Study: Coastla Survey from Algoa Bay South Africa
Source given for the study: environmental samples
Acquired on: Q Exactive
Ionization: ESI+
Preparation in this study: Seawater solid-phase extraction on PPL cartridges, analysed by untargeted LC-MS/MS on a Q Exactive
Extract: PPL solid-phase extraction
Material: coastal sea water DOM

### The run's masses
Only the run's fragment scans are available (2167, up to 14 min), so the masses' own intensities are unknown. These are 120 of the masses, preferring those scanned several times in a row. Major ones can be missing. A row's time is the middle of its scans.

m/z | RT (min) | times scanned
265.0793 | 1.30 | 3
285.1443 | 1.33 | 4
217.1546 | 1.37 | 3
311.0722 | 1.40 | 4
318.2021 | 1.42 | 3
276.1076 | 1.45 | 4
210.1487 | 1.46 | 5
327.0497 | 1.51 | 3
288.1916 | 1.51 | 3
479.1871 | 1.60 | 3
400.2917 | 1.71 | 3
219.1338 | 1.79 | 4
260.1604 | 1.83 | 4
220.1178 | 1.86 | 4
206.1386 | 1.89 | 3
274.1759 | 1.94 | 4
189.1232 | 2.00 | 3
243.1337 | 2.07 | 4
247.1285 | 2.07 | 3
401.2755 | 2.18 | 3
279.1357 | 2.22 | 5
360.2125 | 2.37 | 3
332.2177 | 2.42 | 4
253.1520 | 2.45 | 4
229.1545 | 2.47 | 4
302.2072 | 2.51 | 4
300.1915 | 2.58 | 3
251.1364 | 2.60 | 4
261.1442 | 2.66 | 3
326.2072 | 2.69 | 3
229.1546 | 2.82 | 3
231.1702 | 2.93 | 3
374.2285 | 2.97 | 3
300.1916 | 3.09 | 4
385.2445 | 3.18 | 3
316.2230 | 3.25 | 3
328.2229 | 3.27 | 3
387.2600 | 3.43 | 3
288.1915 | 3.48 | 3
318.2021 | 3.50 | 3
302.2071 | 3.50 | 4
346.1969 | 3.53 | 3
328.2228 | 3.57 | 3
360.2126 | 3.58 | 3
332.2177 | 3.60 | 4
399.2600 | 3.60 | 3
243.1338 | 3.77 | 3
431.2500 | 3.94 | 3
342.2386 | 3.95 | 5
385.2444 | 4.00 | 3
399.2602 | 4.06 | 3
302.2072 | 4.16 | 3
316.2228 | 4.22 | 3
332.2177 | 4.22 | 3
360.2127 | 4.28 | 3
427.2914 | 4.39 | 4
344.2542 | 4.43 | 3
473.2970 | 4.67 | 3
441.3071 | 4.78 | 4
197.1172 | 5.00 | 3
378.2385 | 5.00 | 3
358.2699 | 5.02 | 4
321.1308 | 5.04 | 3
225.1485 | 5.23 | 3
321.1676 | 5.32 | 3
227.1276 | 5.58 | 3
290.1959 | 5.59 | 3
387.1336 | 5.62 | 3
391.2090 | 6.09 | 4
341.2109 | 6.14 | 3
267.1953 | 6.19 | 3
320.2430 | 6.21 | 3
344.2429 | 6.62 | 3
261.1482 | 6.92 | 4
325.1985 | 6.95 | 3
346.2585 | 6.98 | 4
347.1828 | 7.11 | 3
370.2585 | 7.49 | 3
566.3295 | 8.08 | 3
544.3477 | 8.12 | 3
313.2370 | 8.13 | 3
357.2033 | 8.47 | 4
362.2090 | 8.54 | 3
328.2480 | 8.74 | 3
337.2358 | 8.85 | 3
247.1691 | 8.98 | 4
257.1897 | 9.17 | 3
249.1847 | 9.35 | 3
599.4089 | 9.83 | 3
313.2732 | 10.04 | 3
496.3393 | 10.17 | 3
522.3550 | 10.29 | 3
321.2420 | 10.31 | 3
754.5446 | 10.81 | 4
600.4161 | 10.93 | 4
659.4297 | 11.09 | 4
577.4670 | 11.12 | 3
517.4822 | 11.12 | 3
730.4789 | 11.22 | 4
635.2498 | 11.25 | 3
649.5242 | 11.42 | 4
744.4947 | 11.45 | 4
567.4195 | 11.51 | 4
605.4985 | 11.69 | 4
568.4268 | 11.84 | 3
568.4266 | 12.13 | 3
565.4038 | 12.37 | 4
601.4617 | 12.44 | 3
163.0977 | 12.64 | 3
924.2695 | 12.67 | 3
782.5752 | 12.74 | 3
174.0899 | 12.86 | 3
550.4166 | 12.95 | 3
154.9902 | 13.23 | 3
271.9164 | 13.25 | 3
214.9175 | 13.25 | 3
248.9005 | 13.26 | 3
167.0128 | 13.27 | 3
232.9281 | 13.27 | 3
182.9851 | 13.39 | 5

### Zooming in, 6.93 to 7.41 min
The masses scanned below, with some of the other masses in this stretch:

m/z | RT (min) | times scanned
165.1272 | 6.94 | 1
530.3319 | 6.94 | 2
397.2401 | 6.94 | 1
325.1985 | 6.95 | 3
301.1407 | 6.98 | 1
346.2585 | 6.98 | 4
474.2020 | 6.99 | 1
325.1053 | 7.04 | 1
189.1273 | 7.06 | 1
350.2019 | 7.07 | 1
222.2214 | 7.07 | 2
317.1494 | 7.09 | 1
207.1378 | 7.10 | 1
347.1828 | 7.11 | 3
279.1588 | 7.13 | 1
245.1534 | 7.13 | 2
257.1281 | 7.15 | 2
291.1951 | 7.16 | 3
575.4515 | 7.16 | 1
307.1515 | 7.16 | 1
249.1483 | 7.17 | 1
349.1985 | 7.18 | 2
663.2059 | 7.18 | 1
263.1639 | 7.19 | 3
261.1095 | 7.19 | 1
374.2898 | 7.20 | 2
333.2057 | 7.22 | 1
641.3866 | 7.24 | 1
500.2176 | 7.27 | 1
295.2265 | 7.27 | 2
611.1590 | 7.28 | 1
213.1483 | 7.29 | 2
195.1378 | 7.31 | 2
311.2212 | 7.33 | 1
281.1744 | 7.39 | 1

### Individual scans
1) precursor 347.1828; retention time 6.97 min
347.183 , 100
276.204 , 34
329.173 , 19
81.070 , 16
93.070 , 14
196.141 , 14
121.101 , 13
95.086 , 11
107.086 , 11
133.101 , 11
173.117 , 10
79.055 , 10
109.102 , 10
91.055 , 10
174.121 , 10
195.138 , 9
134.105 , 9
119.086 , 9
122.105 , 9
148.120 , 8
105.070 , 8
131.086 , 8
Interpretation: Mass differences fit H2O to 329.173. By mass alone: 173.117 C9H17O3+, 133.101 C10H13+, 131.086 C10H11+, 119.086 C9H11+, 109.102 C8H13+, 107.086 C8H11+, 105.070 C8H9+, 95.086 C7H11+, 93.070 C7H9+, 91.055 C7H7+, 81.070 C6H9+, 79.055 C6H7+.

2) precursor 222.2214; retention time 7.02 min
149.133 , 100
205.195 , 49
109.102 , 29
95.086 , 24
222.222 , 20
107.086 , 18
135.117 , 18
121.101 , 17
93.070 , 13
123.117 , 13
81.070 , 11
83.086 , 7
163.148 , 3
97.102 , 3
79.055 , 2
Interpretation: Composition C15H28N+; not identified further. Estimated probability 1.00.
Fragment ions: 81.070 C6H9+ | 83.086 C6H11+ | 93.070 C7H9+ | 95.086 C7H11+ | 107.086 C8H11+ | 109.102 C8H13+ | 123.117 C9H15+ | 135.117 C10H15+ | 149.133 C11H17+ | 205.195 C15H25+ | 222.222 precursor

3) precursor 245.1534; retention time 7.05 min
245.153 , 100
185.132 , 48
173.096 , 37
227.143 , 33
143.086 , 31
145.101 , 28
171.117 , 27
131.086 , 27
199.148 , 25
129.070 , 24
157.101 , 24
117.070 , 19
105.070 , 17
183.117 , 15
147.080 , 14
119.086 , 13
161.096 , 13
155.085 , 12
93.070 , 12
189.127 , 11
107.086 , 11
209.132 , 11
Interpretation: Mass differences fit H2O to 227.143, 2 H2O to 209.132, CH2O2 to 199.148, C2H4O2 to 185.132. By mass alone: 171.117 C13H15+, 157.101 C12H13+, 155.085 C12H11+, 145.101 C11H13+, 143.086 C11H11+, 131.086 C10H11+, 129.070 C10H9+, 119.086 C9H11+, 117.070 C9H9+, 107.086 C8H11+, 105.070 C8H9+, 93.070 C7H9+.

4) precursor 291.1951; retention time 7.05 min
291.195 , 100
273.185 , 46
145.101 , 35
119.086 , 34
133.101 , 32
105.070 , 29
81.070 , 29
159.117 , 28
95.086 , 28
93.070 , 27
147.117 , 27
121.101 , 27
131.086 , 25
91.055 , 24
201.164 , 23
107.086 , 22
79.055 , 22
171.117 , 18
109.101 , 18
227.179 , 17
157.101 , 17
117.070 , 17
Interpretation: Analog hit: FA 18:4+1O | CCC=CCC1C(=O)C=CC1CCCCCCCC(=O)O | [M+H-H2O]+ | delta +15.9949 | +O. That gives C18H27O3+. Most simply an extra oxygen (hydroxylated or oxidized form), position undetermined. Treat the relationship as a lead only.
Fragment ions: 79.055 C6H7+ | 81.070 C6H9+ | 91.055 C7H7+ | 93.070 C7H9+ | 95.086 C7H11+ | 105.070 C8H9+ | 107.086 C8H11+ | 109.101 C8H13+ | 117.070 C9H9+ | 119.086 C9H11+ | 131.086 C10H11+ | 133.101 C10H13+ | 145.101 C11H13+ | 147.117 C11H15+ | 157.101 C12H13+ | 159.117 C12H15+ | 171.117 C13H15+ | 273.185 C18H25O2+ | 291.195 precursor

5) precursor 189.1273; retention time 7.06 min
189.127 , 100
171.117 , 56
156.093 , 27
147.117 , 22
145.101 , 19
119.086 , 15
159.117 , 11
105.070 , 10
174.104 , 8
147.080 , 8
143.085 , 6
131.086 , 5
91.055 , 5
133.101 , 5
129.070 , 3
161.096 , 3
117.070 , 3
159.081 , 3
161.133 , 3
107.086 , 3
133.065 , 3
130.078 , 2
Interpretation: Composition C13H17O+; not identified further. Estimated probability 1.00.
Fragment ions: 91.055 C7H7+ | 105.070 C8H9+ | 107.086 C8H11+ | 117.070 C9H9+ | 119.086 C9H11+ | 129.070 C10H9+ | 131.086 C10H11+ | 133.065 C9H9O+ | 133.101 C10H13+ | 143.085 C11H11+ | 145.101 C11H13+ | 147.080 C10H11O+ | 147.117 C11H15+ | 156.093 C12H12+• | 159.081 C11H11O+ | 159.117 C12H15+ | 161.096 C11H13O+ | 161.133 C12H17+ | 171.117 C13H15+ | 174.104 C12H14O+• | 189.127 precursor

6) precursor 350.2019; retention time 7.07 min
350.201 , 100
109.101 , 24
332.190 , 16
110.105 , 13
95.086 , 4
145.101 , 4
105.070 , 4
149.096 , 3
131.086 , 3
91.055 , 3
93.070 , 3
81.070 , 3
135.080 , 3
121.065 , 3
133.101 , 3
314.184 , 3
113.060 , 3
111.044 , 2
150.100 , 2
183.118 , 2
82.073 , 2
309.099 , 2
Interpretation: By mass alone: 149.096 C10H13O+, 145.101 C11H13+, 135.080 C9H11O+, 133.101 C10H13+, 131.086 C10H11+, 121.065 C8H9O+, 113.060 C6H9O2+, 111.044 C6H7O2+, 109.101 C8H13+, 105.070 C8H9+, 95.086 C7H11+, 93.070 C7H9+, 91.055 C7H7+, 81.070 C6H9+.

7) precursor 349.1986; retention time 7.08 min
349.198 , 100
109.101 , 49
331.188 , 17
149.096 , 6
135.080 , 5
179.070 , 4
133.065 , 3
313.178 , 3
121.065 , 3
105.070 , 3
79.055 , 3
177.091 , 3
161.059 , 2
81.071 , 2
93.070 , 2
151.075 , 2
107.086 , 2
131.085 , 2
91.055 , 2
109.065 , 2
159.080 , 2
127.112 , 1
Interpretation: Mass differences fit H2O to 331.188. By mass alone: 149.096 C10H13O+, 135.080 C9H11O+, 121.065 C8H9O+, 109.101 C8H13+, 105.070 C8H9+, 79.055 C6H7+. Formula candidates: C18H30NaO5+ 0.31.

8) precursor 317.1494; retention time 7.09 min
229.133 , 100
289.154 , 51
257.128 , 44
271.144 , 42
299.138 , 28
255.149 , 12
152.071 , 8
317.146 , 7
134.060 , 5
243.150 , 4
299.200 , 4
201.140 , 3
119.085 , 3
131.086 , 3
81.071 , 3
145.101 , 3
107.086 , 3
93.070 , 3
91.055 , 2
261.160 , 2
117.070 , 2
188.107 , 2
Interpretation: Ion C17H21N2O4+, likely [M+H]+ of C17H20N2O4; structure open. Estimated probability 0.85. Class: Tetrapyrroles and derivatives.
Fragment ions: 134.060 C8H8NO+ | 152.071 C8H10NO2+ | 229.133 C14H17N2O+ | 243.150 C15H19N2O+ | 255.149 C16H19N2O+ | 257.128 C15H17N2O2+ | 271.144 C16H19N2O2+ | 289.154 C16H21N2O3+ | 299.138 C17H19N2O3+
Possible structures for C17H20N2O4 [M+H]+ (probability): CCC1=C(C)C(=O)NC1=Cc1[nH]c(C=O)c(CCC(=O)O)c1C (in silico) 11% | CCC1=C(C)C(=Cc2[nH]c(C=O)c(CCC(=O)O)c2C)NC1=O (in silico) 5% | not listed 84%

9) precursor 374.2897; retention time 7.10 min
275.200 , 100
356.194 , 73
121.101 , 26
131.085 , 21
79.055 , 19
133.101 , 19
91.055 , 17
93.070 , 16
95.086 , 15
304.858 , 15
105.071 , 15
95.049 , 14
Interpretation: Tentative composition C20H40NO5+. Estimated probability 0.87.
Fragment ions: 79.055 C6H7+ | 91.055 C7H7+ | 93.070 C7H9+ | 95.049 C6H7O+ | 95.086 C7H11+ | 105.071 C8H9+ | 131.085 C10H11+ | 133.101 C10H13+ | 275.200 C18H27O2+
Possible structures for C20H36O5 [M+NH4]+ (probability): PGF1alpha (LMFA03010137), CCCCCC(O)C=CC1C(O)CC(O)C1CCCCCCC(=O)O 39% | not listed 61%

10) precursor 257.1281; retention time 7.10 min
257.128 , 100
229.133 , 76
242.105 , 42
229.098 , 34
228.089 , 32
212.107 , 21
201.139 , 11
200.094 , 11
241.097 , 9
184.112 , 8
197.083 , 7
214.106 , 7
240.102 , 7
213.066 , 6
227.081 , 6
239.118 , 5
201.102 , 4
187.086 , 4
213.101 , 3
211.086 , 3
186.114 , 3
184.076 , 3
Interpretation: Composition C15H17N2O2+; not identified further. Possibly formed in the source. Estimated probability 1.00.
Fragment ions: 184.112 C13H14N+ | 187.086 C11H11N2O+ | 200.094 C12H12N2O+• | 201.102 C12H13N2O+ | 201.139 C13H17N2+ | 211.086 C13H11N2O+ | 212.107 C14H14NO+ | 213.066 C12H9N2O2+ | 227.081 C13H11N2O2+ | 228.089 C13H12N2O2+• | 229.098 C13H13N2O2+ | 229.133 C14H17N2O+ | 239.118 C15H15N2O+ | 240.102 C15H14NO2+ | 241.097 C14H13N2O2+ | 242.105 C14H14N2O2+• | 257.128 precursor

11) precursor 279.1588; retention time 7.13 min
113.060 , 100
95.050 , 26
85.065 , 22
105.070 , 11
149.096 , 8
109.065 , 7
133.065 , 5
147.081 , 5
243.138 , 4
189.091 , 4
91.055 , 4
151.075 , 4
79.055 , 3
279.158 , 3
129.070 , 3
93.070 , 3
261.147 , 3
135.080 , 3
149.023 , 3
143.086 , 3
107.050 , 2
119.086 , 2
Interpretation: Composition C16H23O4+; not identified further. Estimated probability 1.00.
Fragment ions: 85.065 C5H9O+ | 95.050 C6H7O+ | 105.070 C8H9+ | 109.065 C7H9O+ | 113.060 C6H9O2+ | 133.065 C9H9O+ | 147.081 C10H11O+ | 149.096 C10H13O+ | 243.138 C16H19O2+ | 279.158 precursor

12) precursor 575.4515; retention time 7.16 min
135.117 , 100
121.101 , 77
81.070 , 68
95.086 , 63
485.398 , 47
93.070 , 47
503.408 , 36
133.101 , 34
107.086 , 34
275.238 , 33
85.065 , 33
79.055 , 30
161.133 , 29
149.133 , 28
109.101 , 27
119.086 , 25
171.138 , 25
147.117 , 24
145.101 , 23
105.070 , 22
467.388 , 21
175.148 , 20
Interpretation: Ion C32H63O8+, likely [M+H]+ of C32H62O8; structure open. Estimated probability 0.91.
Fragment ions: 79.055 C6H7+ | 81.070 C6H9+ | 85.065 C5H9O+ | 93.070 C7H9+ | 95.086 C7H11+ | 105.070 C8H9+ | 107.086 C8H11+ | 109.101 C8H13+ | 119.086 C9H11+ | 133.101 C10H13+ | 135.117 C10H15+ | 145.101 C11H13+ | 147.117 C11H15+ | 149.133 C11H17+ | 161.133 C12H17+ | 171.138 C10H19O2+ | 175.148 C13H19+ | 275.238 C19H31O+ | 485.398 C32H53O3+

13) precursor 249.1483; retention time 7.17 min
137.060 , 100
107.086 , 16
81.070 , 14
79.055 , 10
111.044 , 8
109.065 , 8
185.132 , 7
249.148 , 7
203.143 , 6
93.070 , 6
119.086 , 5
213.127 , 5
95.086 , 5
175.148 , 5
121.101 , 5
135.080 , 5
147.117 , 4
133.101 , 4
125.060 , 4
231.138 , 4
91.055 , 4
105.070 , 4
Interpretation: Ion C15H21O3+, likely [M+H]+ of C15H20O3; structure open. Estimated probability 0.80.
Fragment ions: 79.055 C6H7+ | 81.070 C6H9+ | 93.070 C7H9+ | 95.086 C7H11+ | 107.086 C8H11+ | 109.065 C7H9O+ | 111.044 C6H7O2+ | 119.086 C9H11+ | 125.060 C7H9O2+ | 133.101 C10H13+ | 135.080 C9H11O+ | 137.060 C8H9O2+ | 147.117 C11H15+ | 175.148 C13H19+ | 185.132 C14H17+ | 203.143 C14H19O+ | 213.127 C15H17O+ | 231.138 C15H19O2+ | 249.148 precursor

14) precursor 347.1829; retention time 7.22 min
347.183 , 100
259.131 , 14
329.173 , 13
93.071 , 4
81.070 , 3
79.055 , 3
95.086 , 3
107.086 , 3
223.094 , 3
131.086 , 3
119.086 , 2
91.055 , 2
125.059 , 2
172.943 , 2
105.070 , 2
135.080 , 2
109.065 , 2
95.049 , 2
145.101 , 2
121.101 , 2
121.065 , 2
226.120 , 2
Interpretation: Ion C18H28NaO5+, likely [M+Na]+ of C18H28O5; structure open. Estimated probability 0.87.
Fragment ions: 79.055 C6H7+ | 81.070 C6H9+ | 91.055 C7H7+ | 93.071 C7H9+ | 95.049 C6H7O+ | 95.086 C7H11+ | 105.070 C8H9+ | 107.086 C8H11+ | 109.065 C7H9O+ | 119.086 C9H11+ | 121.065 C8H9O+ | 125.059 C7H9O2+ | 131.086 C10H11+ | 135.080 C9H11O+ | 145.101 C11H13+ | 223.094 C10H16NaO4+ | 226.120 C12H18O4+• | 259.131 C14H20NaO3+ | 329.173 C18H26NaO4+ | 347.183 precursor

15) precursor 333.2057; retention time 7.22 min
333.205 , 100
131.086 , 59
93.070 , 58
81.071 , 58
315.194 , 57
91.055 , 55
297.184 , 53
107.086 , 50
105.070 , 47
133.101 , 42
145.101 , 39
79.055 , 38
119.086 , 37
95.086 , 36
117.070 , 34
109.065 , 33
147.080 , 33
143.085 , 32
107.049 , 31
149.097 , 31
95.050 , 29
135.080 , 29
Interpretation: Composition C20H29O4+; not identified further. Estimated probability 1.00.
Fragment ions: 79.055 C6H7+ | 81.071 C6H9+ | 91.055 C7H7+ | 93.070 C7H9+ | 95.050 C6H7O+ | 95.086 C7H11+ | 105.070 C8H9+ | 107.049 C7H7O+ | 107.086 C8H11+ | 109.065 C7H9O+ | 117.070 C9H9+ | 119.086 C9H11+ | 131.086 C10H11+ | 133.101 C10H13+ | 135.080 C9H11O+ | 143.085 C11H11+ | 145.101 C11H13+ | 147.080 C10H11O+ | 149.097 C10H13O+ | 333.205 precursor

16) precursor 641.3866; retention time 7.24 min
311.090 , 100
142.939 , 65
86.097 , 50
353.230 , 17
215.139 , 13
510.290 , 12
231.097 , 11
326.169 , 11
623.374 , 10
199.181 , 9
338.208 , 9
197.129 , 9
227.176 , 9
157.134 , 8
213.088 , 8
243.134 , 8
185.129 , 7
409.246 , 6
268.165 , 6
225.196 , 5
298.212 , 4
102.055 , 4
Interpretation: By mass alone: 157.134 C8H17N2O+, 86.097 C5H12N+.

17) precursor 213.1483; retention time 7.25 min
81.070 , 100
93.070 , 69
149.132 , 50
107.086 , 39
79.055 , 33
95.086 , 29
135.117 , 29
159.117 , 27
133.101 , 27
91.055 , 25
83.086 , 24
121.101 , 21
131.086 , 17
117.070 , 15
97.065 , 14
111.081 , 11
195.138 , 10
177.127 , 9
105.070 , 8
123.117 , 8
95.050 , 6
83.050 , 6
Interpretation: Composition C12H21O3+; not identified further. Estimated probability 1.00.
Fragment ions: 79.055 C6H7+ | 81.070 C6H9+ | 83.050 C5H7O+ | 83.086 C6H11+ | 91.055 C7H7+ | 93.070 C7H9+ | 95.050 C6H7O+ | 95.086 C7H11+ | 97.065 C6H9O+ | 105.070 C8H9+ | 107.086 C8H11+ | 111.081 C7H11O+ | 117.070 C9H9+ | 123.117 C9H15+ | 131.086 C10H11+ | 133.101 C10H13+ | 135.117 C10H15+ | 149.132 C11H17+ | 159.117 C12H15+ | 177.127 C12H17O+ | 195.138 C12H19O2+

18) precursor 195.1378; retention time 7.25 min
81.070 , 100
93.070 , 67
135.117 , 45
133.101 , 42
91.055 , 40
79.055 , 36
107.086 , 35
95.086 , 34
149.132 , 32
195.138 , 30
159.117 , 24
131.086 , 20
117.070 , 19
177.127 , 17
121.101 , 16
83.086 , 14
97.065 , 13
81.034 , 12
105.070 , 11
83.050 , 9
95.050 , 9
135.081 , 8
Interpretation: Composition C12H19O2+; not identified further. Estimated probability 1.00.
Fragment ions: 79.055 C6H7+ | 81.034 C5H5O+ | 81.070 C6H9+ | 83.050 C5H7O+ | 83.086 C6H11+ | 91.055 C7H7+ | 93.070 C7H9+ | 95.050 C6H7O+ | 95.086 C7H11+ | 97.065 C6H9O+ | 105.070 C8H9+ | 107.086 C8H11+ | 117.070 C9H9+ | 131.086 C10H11+ | 133.101 C10H13+ | 135.081 C9H11O+ | 135.117 C10H15+ | 149.132 C11H17+ | 159.117 C12H15+ | 177.127 C12H17O+ | 195.138 precursor

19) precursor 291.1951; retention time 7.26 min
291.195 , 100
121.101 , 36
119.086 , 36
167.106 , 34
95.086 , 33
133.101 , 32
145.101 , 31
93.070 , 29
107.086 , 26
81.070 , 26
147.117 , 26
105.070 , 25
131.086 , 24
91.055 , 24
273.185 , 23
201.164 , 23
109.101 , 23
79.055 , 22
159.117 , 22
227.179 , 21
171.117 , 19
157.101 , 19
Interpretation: Tentatively the lipid FA 18:5;O (C18H26O3, [M+H]+). Estimated probability 0.50.
Fragment ions: 79.055 C6H7+ | 81.070 C6H9+ | 91.055 C7H7+ | 93.070 C7H9+ | 95.086 C7H11+ | 105.070 C8H9+ | 107.086 C8H11+ | 109.101 C8H13+ | 119.086 C9H11+ | 131.086 C10H11+ | 133.101 C10H13+ | 145.101 C11H13+ | 147.117 C11H15+ | 157.101 C12H13+ | 159.117 C12H15+ | 167.106 C10H15O2+ | 171.117 C13H15+ | 201.164 C15H21+ | 227.179 C17H23+ | 273.185 C18H25O2+ | 291.195 precursor

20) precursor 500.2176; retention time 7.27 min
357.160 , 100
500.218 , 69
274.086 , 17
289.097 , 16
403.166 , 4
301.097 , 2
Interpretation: Tentative composition C29H30N3O5+. Estimated probability 0.83.
Fragment ions: 274.086 C18H12NO2+ | 289.097 C18H13N2O2+ | 357.160 C23H21N2O2+ | 500.218 precursor

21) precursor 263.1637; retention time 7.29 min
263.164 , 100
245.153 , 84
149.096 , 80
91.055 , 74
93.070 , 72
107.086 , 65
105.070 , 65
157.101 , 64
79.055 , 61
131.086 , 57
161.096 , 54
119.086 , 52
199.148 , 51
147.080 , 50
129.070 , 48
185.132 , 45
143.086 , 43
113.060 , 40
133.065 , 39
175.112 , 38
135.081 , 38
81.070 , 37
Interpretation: Composition C16H23O3+; not identified further. Estimated probability 1.00.
Fragment ions: 79.055 C6H7+ | 81.070 C6H9+ | 91.055 C7H7+ | 93.070 C7H9+ | 105.070 C8H9+ | 107.086 C8H11+ | 113.060 C6H9O2+ | 119.086 C9H11+ | 129.070 C10H9+ | 131.086 C10H11+ | 133.065 C9H9O+ | 135.081 C9H11O+ | 143.086 C11H11+ | 147.080 C10H11O+ | 149.096 C10H13O+ | 157.101 C12H13+ | 161.096 C11H13O+ | 175.112 C12H15O+ | 185.132 C14H17+ | 199.148 C15H19+ | 245.153 C16H21O2+ | 263.164 precursor

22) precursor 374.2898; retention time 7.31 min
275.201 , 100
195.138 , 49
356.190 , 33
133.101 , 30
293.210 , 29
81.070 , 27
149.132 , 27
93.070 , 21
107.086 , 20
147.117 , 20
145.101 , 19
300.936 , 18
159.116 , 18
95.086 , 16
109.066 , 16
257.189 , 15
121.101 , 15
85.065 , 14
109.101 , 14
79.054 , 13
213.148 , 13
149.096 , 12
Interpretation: Tentative composition C20H40NO5+. Estimated probability 0.83.
Fragment ions: 79.054 C6H7+ | 81.070 C6H9+ | 85.065 C5H9O+ | 93.070 C7H9+ | 95.086 C7H11+ | 107.086 C8H11+ | 109.066 C7H9O+ | 109.101 C8H13+ | 133.101 C10H13+ | 145.101 C11H13+ | 147.117 C11H15+ | 149.096 C10H13O+ | 149.132 C11H17+ | 159.116 C12H15+ | 195.138 C12H19O2+ | 275.201 C18H27O2+

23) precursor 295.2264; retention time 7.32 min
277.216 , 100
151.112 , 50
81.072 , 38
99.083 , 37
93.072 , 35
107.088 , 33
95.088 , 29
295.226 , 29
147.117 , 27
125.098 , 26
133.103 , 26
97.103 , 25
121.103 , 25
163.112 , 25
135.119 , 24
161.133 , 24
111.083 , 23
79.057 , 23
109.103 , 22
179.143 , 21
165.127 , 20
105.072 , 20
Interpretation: Composition C18H31O3+; not identified further. This ion alone may not settle the call. Much of the strong signal is not assigned to this ion.

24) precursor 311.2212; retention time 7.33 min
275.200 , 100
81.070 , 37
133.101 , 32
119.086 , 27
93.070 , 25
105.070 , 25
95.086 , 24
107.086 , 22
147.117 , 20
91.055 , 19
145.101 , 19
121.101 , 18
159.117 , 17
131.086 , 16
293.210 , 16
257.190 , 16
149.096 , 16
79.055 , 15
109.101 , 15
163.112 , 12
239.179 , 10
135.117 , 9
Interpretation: Composition C18H31O4+; not identified further. Estimated probability 1.00. Class: Fatty Acyls.
Fragment ions: 79.055 C6H7+ | 81.070 C6H9+ | 91.055 C7H7+ | 93.070 C7H9+ | 95.086 C7H11+ | 105.070 C8H9+ | 107.086 C8H11+ | 109.101 C8H13+ | 119.086 C9H11+ | 131.086 C10H11+ | 133.101 C10H13+ | 135.117 C10H15+ | 145.101 C11H13+ | 147.117 C11H15+ | 149.096 C10H13O+ | 159.117 C12H15+ | 163.112 C11H15O+ | 239.179 C18H23+ | 257.190 C18H25O+ | 275.200 C18H27O2+

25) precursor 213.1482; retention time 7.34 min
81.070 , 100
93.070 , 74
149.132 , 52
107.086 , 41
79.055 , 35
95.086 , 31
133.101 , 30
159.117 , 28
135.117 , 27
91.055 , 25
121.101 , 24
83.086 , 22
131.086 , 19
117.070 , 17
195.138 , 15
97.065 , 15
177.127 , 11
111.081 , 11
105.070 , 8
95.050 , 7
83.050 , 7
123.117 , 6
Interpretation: Composition C12H21O3+; not identified further. Estimated probability 1.00.
Fragment ions: 79.055 C6H7+ | 81.070 C6H9+ | 83.050 C5H7O+ | 83.086 C6H11+ | 91.055 C7H7+ | 93.070 C7H9+ | 95.050 C6H7O+ | 95.086 C7H11+ | 97.065 C6H9O+ | 105.070 C8H9+ | 107.086 C8H11+ | 111.081 C7H11O+ | 117.070 C9H9+ | 123.117 C9H15+ | 131.086 C10H11+ | 133.101 C10H13+ | 135.117 C10H15+ | 149.132 C11H17+ | 159.117 C12H15+ | 177.127 C12H17O+ | 195.138 C12H19O2+

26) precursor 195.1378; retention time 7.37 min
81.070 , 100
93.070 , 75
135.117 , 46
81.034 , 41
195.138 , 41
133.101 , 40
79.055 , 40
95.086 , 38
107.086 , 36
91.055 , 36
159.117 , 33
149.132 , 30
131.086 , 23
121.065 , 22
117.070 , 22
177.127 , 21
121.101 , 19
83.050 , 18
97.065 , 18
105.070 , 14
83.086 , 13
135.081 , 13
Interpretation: Composition C12H19O2+; not identified further. Estimated probability 1.00.
Fragment ions: 79.055 C6H7+ | 81.034 C5H5O+ | 81.070 C6H9+ | 83.050 C5H7O+ | 83.086 C6H11+ | 91.055 C7H7+ | 93.070 C7H9+ | 95.086 C7H11+ | 97.065 C6H9O+ | 105.070 C8H9+ | 107.086 C8H11+ | 117.070 C9H9+ | 121.065 C8H9O+ | 131.086 C10H11+ | 133.101 C10H13+ | 135.081 C9H11O+ | 135.117 C10H15+ | 149.132 C11H17+ | 159.117 C12H15+ | 177.127 C12H17O+ | 195.138 precursor

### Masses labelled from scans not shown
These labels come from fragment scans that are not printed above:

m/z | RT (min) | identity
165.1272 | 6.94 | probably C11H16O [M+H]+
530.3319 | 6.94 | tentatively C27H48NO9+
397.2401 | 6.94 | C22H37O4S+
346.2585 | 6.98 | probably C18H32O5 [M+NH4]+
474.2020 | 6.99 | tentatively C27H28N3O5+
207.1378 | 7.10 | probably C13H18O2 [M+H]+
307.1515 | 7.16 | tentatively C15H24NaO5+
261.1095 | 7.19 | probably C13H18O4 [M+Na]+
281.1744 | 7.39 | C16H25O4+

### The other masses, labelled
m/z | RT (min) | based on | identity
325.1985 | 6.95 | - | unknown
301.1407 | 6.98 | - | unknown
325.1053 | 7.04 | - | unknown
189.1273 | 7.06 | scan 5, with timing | probably [M+H-H2O]+ of the molecule that gives 207.1378 (C13H18O2)
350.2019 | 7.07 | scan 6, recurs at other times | unknown (perhaps background, or a peak's tail)
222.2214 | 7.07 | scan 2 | C15H28N+
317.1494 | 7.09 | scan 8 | probably C17H20N2O4 [M+H]+
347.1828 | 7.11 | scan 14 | probably C18H28O5 [M+Na]+
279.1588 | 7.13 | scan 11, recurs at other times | C16H23O4+ (perhaps background, or a peak's tail)
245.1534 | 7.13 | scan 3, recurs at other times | unknown (perhaps background, or a peak's tail)
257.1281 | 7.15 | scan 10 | C15H17N2O2+
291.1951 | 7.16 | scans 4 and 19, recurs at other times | tentatively FA 18:5;O, C18H26O3 [M+H]+ (perhaps background, or a peak's tail)
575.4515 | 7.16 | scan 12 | probably C32H62O8 [M+H]+
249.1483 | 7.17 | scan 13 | probably C15H20O3 [M+H]+
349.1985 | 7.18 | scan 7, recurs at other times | unknown (perhaps background, or a peak's tail)
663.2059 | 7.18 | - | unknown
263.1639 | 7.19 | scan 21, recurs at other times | C16H23O3+ (perhaps background, or a peak's tail)
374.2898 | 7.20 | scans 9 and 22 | tentatively C20H40NO5+
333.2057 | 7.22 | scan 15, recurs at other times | C20H29O4+ (perhaps background, or a peak's tail)
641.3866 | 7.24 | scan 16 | unknown
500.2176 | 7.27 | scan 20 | tentatively C29H30N3O5+
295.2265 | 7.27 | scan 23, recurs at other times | probably C18H31O3+ (the spectrum may be mixed) (perhaps background, or a peak's tail)
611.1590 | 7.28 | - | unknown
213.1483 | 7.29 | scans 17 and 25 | C12H21O3+
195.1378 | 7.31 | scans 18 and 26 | C12H19O2+
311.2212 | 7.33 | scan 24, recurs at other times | C18H31O4+ (perhaps background, or a peak's tail)

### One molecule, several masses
- At 7.10 min, 2 masses probably come from one molecule, C13H18O2: 207.1378 [M+H]+ and 189.1273 [M+H-H2O]+.